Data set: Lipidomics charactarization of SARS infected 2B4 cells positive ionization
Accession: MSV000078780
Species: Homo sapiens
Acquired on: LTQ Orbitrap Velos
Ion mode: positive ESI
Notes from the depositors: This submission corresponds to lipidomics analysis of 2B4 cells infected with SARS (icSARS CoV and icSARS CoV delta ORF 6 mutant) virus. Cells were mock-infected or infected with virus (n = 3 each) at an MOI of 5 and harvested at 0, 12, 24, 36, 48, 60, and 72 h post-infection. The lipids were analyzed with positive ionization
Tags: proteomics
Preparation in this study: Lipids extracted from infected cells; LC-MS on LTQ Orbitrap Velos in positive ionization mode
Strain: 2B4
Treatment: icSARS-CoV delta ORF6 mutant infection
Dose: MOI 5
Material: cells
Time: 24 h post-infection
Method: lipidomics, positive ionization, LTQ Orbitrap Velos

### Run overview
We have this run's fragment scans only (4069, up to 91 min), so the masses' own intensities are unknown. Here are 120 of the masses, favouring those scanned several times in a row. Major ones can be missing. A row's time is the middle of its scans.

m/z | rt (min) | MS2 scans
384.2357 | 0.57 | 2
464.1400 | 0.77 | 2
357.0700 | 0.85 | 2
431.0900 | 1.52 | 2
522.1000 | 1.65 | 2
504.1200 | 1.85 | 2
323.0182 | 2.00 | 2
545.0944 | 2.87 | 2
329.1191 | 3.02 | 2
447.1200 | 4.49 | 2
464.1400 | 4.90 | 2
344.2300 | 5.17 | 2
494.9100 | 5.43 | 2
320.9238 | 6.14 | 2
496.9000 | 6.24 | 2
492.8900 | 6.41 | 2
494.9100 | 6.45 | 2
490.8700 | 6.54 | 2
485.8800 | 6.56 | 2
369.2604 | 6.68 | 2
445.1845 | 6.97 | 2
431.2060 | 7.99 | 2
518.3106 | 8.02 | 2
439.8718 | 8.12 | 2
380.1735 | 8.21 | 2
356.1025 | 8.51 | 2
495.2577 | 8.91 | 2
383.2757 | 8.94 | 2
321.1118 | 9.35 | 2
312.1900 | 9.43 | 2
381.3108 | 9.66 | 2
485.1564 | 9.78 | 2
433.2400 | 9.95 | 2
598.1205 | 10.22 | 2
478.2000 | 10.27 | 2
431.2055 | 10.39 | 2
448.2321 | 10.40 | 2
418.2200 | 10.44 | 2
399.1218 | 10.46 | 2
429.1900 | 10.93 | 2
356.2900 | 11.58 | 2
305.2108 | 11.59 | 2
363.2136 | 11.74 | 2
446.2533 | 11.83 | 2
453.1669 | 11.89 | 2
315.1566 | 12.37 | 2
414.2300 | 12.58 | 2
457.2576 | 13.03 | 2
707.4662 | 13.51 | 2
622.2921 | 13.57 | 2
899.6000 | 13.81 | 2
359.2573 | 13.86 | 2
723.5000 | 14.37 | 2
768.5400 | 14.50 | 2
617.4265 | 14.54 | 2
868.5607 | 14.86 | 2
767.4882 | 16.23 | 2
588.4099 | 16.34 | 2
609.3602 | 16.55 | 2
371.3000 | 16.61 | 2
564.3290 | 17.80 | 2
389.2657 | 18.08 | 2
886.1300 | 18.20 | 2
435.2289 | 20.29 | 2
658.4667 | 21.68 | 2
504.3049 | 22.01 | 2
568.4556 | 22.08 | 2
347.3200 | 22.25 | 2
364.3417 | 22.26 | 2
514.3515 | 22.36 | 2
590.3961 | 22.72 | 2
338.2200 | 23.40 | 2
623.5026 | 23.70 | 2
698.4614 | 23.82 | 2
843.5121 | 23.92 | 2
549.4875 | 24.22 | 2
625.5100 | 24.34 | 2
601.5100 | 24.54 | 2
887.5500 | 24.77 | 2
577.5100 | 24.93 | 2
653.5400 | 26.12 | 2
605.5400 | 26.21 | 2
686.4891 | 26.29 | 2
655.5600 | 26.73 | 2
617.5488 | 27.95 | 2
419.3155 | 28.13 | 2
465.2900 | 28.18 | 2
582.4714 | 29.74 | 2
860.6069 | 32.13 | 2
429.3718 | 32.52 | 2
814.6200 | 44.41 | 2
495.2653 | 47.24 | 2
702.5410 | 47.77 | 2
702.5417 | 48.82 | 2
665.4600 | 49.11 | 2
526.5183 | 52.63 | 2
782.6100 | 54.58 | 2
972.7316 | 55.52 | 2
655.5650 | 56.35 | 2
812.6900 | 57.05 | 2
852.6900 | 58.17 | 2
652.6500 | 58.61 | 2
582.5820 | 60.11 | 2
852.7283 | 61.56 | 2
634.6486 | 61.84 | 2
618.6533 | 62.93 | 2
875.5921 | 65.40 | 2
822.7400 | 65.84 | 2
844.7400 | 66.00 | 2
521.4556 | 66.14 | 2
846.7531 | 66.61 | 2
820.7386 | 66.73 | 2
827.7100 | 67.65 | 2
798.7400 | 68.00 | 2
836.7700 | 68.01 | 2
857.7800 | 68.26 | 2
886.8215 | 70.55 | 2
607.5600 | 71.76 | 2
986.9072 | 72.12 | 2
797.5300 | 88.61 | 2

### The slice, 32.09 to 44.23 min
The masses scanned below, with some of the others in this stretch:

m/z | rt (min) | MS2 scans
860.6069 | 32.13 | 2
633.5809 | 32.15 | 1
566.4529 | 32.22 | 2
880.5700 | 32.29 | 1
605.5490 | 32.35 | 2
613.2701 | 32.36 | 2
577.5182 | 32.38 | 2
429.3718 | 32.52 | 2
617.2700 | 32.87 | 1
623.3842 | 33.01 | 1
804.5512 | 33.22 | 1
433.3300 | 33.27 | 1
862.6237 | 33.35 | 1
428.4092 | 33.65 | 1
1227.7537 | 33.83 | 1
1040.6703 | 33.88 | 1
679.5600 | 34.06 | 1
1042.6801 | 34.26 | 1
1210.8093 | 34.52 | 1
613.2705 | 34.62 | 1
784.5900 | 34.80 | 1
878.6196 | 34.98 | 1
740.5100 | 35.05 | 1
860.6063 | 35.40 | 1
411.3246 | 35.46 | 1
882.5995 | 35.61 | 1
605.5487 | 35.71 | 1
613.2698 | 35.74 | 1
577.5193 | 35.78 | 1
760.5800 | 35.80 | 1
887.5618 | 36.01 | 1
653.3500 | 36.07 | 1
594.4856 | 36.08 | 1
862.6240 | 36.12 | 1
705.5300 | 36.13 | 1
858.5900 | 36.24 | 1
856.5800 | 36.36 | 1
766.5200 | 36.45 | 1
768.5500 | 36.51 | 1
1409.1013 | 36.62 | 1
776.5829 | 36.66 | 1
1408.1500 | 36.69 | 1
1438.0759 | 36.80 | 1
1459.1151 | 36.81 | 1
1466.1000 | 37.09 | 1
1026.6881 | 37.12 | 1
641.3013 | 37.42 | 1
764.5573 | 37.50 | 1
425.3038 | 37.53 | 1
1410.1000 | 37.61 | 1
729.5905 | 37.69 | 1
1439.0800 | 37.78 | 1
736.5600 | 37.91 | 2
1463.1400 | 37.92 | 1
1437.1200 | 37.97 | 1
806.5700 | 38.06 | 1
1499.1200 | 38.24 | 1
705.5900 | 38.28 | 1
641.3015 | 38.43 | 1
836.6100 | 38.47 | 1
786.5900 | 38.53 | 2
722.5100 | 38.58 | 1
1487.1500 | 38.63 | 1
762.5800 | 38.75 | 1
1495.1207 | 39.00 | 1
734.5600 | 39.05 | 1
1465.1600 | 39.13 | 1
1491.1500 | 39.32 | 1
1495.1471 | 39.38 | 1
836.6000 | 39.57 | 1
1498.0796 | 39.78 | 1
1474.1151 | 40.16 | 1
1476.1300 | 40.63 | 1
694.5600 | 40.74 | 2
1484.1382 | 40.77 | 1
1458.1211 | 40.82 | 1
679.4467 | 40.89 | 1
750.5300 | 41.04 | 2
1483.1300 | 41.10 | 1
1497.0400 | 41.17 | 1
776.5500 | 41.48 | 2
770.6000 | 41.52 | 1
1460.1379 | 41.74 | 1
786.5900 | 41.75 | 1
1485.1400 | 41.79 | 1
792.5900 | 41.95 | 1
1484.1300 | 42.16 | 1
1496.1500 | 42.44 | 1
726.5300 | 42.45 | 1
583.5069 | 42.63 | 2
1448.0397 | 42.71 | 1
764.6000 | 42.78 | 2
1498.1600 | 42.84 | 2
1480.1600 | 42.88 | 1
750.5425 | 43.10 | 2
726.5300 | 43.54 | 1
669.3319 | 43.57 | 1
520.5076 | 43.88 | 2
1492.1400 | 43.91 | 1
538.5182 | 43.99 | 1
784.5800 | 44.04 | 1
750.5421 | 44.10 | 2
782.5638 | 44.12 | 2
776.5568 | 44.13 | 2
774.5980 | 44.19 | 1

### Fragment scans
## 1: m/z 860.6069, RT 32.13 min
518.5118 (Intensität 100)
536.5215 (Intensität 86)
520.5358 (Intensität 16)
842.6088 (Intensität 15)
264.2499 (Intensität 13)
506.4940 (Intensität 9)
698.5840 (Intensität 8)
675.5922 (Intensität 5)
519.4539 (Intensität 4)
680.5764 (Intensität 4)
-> The ion is C46H86NO13+. A better scan would help confirm this.

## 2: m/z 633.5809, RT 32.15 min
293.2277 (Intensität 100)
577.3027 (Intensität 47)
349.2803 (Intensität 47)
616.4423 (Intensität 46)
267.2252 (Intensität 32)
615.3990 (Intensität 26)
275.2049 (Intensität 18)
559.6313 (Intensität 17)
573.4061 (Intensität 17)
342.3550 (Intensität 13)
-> Best ion formula, uncertain: C41H77O4+. A better scan would help confirm this. Much of the strong signal is not assigned to this ion.

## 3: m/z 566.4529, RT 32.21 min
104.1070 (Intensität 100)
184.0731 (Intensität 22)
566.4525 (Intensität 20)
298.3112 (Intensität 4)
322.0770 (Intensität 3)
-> Likely the lipid LPC O-22:0 (C30H64NO6P, [M+H]+).
Peak assignments:
- 104.1070 C5H14NO+
- 184.0731 C5H15NO4P+
- 298.3112 C19H40NO+
- 566.4525 precursor

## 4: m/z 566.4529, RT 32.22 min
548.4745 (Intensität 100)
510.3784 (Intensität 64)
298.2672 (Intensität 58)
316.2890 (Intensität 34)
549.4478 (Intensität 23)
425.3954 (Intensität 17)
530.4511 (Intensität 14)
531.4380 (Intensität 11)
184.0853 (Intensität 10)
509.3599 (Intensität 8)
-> Best ion formula, uncertain: C30H65NO6P+. A better scan would help confirm this.

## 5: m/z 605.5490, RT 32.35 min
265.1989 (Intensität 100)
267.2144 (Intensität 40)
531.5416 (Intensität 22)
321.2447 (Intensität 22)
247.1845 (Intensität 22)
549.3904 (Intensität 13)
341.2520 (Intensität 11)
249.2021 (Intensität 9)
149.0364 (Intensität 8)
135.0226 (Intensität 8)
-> The ion is C39H73O4+. A better scan would help confirm this. Much of the strong signal is not assigned to this ion.

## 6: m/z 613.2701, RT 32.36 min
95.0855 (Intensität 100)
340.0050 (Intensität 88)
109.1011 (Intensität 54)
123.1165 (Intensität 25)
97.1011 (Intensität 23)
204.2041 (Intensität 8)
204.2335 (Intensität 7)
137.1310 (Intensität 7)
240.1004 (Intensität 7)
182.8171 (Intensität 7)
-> Low-mass fragments fit 123.1165 C9H15+, 109.1011 C8H13+, 97.1011 C7H13+, 95.0855 C7H11+.

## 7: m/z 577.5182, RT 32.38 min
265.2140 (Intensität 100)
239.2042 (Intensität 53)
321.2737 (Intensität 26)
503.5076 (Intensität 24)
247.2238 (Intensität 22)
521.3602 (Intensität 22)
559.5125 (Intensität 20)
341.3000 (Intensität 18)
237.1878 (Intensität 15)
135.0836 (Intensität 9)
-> The ion is C37H69O4+. A better scan would help confirm this.

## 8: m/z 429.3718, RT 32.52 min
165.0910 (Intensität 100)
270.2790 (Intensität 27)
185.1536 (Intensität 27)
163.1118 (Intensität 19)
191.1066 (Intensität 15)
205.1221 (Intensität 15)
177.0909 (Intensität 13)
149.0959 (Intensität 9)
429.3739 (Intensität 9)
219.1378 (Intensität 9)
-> The ion is C29H49O2+. Likely class: Prenol lipids.
Peak assignments:
- 149.0959 C10H13O+
- 163.1118 C11H15O+
- 165.0910 C10H13O2+
- 177.0909 C11H13O2+
- 185.1536 C11H21O2+
- 191.1066 C12H15O2+
- 205.1221 C13H17O2+
- 219.1378 C14H19O2+
- 429.3739 precursor

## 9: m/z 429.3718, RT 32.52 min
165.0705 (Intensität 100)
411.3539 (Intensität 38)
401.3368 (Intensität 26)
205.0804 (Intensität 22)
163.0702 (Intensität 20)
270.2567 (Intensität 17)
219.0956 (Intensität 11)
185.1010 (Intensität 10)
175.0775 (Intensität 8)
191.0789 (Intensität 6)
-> Best ion formula, uncertain: C29H49O2+.

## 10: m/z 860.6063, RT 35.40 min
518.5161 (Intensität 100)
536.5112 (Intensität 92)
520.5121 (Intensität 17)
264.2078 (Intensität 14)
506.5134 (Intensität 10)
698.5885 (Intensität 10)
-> The ion is C46H86NO13+. A better scan would help confirm this.

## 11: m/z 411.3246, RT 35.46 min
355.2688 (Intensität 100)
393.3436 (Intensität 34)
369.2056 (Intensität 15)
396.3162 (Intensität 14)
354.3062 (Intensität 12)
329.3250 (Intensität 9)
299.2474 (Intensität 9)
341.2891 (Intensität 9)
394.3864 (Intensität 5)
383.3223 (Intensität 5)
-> Best ion formula, uncertain: C28H43O2+. A better scan would help confirm this. Much of the strong signal is not assigned to this ion.

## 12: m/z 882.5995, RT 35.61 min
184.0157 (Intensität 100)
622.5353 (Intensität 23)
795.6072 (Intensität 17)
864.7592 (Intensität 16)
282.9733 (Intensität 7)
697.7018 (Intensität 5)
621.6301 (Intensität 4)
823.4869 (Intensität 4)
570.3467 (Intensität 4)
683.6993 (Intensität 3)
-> C52H85NO8P+; most likely C52H84NO8P as [M+H]+. No structure assigned. Likely class: Glycerophospholipids.
Peak assignments:
- 184.0157 C7H7NO3P+
- 622.5353 C45H68N+
- 795.6072 C50H84O5P+

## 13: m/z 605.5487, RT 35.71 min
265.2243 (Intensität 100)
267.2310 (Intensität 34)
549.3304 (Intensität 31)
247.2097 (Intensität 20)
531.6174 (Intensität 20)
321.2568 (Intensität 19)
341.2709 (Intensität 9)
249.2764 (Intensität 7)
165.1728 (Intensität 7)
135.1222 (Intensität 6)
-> Best ion formula, uncertain: C39H73O4+. A better scan would help confirm this. Much of the strong signal is not assigned to this ion.

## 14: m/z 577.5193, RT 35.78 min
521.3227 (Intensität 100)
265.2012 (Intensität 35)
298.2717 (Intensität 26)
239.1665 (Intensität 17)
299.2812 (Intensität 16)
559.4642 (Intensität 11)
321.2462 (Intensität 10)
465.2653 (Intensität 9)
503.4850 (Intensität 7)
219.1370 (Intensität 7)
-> Best ion formula, uncertain: C37H69O4+. A better scan would help confirm this. Much of the strong signal is not assigned to this ion.

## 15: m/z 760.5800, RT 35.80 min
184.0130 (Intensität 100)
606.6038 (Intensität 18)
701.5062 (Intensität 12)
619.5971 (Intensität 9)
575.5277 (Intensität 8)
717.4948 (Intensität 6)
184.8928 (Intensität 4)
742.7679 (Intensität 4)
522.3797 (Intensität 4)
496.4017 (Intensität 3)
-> Best ion formula, uncertain: C42H83NO8P+. A better scan would help confirm this.

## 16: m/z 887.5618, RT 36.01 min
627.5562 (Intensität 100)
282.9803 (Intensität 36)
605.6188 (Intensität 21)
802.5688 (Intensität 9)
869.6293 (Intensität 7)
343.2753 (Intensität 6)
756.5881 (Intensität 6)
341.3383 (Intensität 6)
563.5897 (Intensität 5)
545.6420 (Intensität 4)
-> Likely the lipid PI 38:4 (C47H83O13P, [M+H]+). A better scan would help confirm this.
Peak assignments:
- 627.5562 C38H75O6+

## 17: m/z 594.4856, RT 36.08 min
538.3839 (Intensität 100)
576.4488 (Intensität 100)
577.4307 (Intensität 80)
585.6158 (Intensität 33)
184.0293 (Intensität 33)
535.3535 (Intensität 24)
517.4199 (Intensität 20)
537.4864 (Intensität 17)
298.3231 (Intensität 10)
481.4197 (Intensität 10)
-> Best ion formula, uncertain: C32H69NO6P+. A better scan would help confirm this.

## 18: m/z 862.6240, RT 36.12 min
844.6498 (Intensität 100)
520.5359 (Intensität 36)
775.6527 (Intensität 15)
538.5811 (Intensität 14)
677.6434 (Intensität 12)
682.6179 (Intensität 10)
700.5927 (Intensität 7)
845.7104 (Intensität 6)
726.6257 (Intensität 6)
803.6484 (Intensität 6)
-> Best ion formula, uncertain: C46H88NO13+. A better scan would help confirm this. Much of the strong signal is not assigned to this ion.

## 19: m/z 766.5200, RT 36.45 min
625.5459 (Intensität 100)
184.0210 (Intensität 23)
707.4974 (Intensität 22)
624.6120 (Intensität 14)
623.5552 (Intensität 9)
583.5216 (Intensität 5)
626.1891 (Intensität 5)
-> Best ion formula, uncertain: C43H75NO8P+. What was isolated is the M+2 isotope of that ion.

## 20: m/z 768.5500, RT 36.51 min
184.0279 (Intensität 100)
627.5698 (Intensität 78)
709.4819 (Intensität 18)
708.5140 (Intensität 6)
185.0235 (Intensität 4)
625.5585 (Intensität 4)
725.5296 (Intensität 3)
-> Best ion formula, uncertain: C43H79NO8P+. A better scan would help confirm this.
Peak assignments:
- 184.0279 C8H9O3P+•
- 627.5698 C42H75O3+
- 709.4819 C40H70O8P+

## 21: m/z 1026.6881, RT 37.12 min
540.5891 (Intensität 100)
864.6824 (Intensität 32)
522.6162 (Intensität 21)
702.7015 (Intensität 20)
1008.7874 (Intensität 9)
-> Best ion formula, uncertain: C52H100NO18+. A better scan would help confirm this. Much of the strong signal is not assigned to this ion.

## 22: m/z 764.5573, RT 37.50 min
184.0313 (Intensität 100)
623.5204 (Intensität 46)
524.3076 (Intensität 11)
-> Best ion formula, uncertain: C44H79NO7P+.

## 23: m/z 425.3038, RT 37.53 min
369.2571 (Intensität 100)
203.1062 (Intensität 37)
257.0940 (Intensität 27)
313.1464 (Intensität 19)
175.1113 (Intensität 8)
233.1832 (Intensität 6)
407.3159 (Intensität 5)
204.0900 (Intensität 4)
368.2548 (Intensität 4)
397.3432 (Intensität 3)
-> Candidate ion formulas, none certain: C28H41O3+, score 0.44.

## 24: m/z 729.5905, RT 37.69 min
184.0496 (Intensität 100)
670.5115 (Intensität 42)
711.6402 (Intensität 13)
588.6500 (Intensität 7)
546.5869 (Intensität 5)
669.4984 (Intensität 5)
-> C41H82N2O6P+; most likely C41H81N2O6P as [M+H]+. No structure assigned. A better scan would help confirm this.

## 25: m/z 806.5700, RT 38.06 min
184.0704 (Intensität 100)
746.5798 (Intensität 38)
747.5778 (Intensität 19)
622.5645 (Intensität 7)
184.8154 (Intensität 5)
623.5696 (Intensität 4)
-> Best ion formula, uncertain: C46H81NO8P+.

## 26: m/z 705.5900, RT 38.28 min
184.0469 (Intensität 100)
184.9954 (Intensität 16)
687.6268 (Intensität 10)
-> Best ion formula, uncertain: C39H82N2O6P+.

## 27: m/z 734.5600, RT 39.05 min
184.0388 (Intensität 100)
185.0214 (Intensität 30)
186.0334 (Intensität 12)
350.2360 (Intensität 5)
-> Candidate ion formulas, none certain: C49H72N3O2+, score 0.10.

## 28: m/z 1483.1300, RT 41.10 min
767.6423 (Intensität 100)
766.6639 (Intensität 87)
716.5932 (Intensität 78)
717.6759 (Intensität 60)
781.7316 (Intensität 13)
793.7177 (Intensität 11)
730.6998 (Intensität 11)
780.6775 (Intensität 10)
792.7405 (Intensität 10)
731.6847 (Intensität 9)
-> Best ion formula, uncertain: C81H162NO17P2+. Much of the strong signal is not assigned to this ion.

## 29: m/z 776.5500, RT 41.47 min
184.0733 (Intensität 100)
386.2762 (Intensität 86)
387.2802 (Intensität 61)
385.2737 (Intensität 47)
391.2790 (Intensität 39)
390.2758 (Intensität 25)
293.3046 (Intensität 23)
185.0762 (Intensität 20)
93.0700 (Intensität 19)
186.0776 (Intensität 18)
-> Low-mass fragments fit 93.0700 C7H9+.

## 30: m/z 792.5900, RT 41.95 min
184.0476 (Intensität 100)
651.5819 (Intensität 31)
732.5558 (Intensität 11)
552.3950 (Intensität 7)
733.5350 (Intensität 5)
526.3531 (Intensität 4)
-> Best ion formula, uncertain: C46H83NO7P+. A better scan would help confirm this. Much of the strong signal is not assigned to this ion.

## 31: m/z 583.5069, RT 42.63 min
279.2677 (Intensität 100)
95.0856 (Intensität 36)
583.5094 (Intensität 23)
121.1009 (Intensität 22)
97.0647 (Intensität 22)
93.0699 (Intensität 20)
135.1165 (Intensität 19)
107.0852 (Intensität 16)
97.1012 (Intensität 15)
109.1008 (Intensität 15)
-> Best ion formula, uncertain: C39H67O3+.
Peak assignments:
- 93.0699 C7H9+
- 95.0856 C7H11+
- 97.0647 C6H9O+
- 97.1012 C7H13+
- 107.0852 C8H11+
- 109.1008 C8H13+
- 121.1009 C9H13+
- 135.1165 C10H15+
- 279.2677 C19H35O+
- 583.5094 precursor

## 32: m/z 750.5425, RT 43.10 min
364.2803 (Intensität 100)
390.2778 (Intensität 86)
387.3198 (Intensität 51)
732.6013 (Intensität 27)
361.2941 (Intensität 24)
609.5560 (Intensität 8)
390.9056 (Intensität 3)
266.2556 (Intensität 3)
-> Best ion formula, uncertain: C43H77NO7P+.

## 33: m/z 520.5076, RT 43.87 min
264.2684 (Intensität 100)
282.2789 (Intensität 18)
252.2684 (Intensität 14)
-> Tentatively the lipid Cer 34:1;O2 (C34H67NO3, [M+H-H2O]+).
Peak assignments:
- 252.2684 C17H34N+
- 264.2684 C18H34N+
- 282.2789 C18H36NO+

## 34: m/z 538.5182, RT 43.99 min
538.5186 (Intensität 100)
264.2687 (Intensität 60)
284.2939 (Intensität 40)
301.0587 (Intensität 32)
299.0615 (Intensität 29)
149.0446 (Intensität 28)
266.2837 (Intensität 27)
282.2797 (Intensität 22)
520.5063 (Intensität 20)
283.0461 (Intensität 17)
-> Lipid: Cer 18:1;O2/16:0 (C34H67NO3, [M+H]+). Double-bond positions are not determined.
Peak assignments:
- 264.2687 C18H34N+
- 266.2837 C18H36N+
- 282.2797 C18H36NO+
- 284.2939 C18H38NO+
- 520.5063 C34H66NO2+
- 538.5186 precursor

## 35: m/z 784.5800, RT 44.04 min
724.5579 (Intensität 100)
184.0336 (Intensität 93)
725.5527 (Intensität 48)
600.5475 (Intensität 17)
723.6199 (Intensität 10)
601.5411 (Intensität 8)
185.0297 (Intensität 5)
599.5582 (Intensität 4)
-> Best ion formula, uncertain: C44H83NO8P+. A better scan would help confirm this.

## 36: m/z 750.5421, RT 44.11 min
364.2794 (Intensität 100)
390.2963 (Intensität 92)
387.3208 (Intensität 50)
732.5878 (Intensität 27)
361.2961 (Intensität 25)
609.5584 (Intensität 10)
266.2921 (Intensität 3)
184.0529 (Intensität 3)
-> Best ion formula, uncertain: C43H77NO7P+. A better scan would help confirm this.

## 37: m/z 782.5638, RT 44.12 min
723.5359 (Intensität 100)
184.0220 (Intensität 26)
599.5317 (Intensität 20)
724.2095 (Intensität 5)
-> The ion is C42H82NNaO8P+. A better scan would help confirm this.

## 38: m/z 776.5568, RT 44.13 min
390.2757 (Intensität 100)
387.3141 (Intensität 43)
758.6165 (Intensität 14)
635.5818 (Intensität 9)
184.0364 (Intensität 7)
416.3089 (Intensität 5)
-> Best ion formula, uncertain: C45H79NO7P+.
Peak assignments:
- 184.0364 C4H11NO5P+
- 387.3141 C25H41NO2+•
- 390.2757 C20H41NO4P+

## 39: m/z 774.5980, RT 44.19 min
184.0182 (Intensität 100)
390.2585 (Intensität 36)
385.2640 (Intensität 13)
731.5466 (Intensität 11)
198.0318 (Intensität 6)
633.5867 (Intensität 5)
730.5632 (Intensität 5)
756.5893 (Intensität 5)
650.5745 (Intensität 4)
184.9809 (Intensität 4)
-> Best ion formula, uncertain: C43H85NO8P+. A better scan would help confirm this. Much of the strong signal is not assigned to this ion.

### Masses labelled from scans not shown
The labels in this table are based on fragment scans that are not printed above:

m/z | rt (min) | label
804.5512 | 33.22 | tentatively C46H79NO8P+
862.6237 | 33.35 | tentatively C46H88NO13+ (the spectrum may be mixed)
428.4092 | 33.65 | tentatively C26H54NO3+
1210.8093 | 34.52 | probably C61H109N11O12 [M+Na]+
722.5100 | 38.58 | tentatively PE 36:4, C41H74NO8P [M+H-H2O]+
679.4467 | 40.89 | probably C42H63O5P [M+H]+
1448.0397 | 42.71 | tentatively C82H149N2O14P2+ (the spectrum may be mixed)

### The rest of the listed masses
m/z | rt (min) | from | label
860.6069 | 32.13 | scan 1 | probably C46H86NO13+
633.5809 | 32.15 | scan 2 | tentatively C41H77O4+ (the spectrum may be mixed)
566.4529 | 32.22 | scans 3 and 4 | likely LPC O-22:0, C30H64NO6P [M+H]+
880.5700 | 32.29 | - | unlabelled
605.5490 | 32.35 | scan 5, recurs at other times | probably C39H73O4+ (the spectrum may be mixed) (perhaps background, or a peak's tail)
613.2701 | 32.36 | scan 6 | unlabelled
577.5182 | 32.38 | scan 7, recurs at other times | probably C37H69O4+ (perhaps background, or a peak's tail)
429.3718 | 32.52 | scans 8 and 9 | C29H49O2+
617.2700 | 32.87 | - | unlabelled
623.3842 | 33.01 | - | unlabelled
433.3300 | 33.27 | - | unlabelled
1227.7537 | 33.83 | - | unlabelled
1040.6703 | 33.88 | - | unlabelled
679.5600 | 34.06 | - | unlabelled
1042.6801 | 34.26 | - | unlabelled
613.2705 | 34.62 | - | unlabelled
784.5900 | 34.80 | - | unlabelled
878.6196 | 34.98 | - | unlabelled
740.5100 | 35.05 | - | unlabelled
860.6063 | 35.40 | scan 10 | probably C46H86NO13+
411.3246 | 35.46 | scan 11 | tentatively C28H43O2+ (the spectrum may be mixed)
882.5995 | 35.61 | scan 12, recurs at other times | probably C52H84NO8P [M+H]+ (perhaps background, or a peak's tail)
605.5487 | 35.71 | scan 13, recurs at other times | tentatively C39H73O4+ (the spectrum may be mixed) (perhaps background, or a peak's tail)
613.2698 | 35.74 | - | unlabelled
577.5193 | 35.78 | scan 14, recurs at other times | tentatively C37H69O4+ (the spectrum may be mixed) (perhaps background, or a peak's tail)
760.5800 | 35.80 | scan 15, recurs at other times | tentatively C42H83NO8P+ (perhaps background, or a peak's tail)
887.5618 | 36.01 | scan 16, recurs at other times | likely PI 38:4, C47H83O13P [M+H]+ (perhaps background, or a peak's tail)
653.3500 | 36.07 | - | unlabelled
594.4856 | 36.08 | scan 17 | tentatively C32H69NO6P+
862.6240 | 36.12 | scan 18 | tentatively C46H88NO13+ (the spectrum may be mixed)
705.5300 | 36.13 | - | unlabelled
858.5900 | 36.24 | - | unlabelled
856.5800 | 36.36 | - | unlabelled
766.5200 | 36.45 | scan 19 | perhaps an isotope peak of C43H75NO8P+
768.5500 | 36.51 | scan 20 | tentatively C43H79NO8P+
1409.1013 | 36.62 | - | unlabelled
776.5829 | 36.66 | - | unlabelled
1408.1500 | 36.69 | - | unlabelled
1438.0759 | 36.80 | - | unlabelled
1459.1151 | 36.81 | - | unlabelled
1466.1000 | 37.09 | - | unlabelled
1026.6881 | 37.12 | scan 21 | tentatively C52H100NO18+ (the spectrum may be mixed)
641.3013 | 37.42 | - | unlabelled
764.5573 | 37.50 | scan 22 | tentatively C44H79NO7P+
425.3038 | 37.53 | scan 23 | unlabelled
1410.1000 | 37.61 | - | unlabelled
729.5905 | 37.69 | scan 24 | probably C41H81N2O6P [M+H]+
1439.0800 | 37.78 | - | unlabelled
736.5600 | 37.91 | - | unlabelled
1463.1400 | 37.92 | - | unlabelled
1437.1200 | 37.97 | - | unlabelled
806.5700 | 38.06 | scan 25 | tentatively C46H81NO8P+
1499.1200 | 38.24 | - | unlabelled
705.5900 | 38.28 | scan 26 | tentatively C39H82N2O6P+
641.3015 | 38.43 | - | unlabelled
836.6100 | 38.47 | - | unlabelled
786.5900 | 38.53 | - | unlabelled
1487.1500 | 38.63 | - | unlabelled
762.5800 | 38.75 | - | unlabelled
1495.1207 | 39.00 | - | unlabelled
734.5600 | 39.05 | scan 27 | unlabelled
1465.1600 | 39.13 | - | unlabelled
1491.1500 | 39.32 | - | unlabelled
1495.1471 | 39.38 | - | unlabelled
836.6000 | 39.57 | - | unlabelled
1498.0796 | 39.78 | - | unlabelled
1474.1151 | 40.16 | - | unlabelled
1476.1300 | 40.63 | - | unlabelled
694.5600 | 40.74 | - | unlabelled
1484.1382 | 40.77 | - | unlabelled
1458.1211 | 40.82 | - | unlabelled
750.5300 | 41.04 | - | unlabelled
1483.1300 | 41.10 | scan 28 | tentatively C81H162NO17P2+ (the spectrum may be mixed)
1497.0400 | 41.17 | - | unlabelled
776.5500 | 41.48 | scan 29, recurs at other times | unlabelled (perhaps background, or a peak's tail)
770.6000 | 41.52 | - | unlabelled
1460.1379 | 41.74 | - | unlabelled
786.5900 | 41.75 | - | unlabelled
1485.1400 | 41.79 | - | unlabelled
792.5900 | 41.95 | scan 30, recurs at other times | tentatively C46H83NO7P+ (the spectrum may be mixed) (perhaps background, or a peak's tail)
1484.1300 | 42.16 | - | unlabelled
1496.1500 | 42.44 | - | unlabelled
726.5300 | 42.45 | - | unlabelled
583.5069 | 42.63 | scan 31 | tentatively C39H67O3+
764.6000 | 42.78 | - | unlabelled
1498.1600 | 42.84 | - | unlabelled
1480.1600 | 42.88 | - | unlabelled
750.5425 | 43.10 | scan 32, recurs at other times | tentatively C43H77NO7P+ (perhaps background, or a peak's tail)
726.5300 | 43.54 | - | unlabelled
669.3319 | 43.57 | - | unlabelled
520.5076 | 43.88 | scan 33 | tentatively Cer 34:1;O2, C34H67NO3 [M+H-H2O]+
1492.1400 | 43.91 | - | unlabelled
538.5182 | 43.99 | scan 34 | Cer 18:1;O2/16:0, C34H67NO3 [M+H]+
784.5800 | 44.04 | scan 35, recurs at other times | tentatively C44H83NO8P+ (perhaps background, or a peak's tail)
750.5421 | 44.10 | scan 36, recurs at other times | tentatively C43H77NO7P+ (perhaps background, or a peak's tail)
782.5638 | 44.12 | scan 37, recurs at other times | probably C42H82NNaO8P+ (perhaps background, or a peak's tail)
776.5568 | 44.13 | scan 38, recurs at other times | tentatively C45H79NO7P+ (perhaps background, or a peak's tail)
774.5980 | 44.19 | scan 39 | tentatively C43H85NO8P+ (the spectrum may be mixed)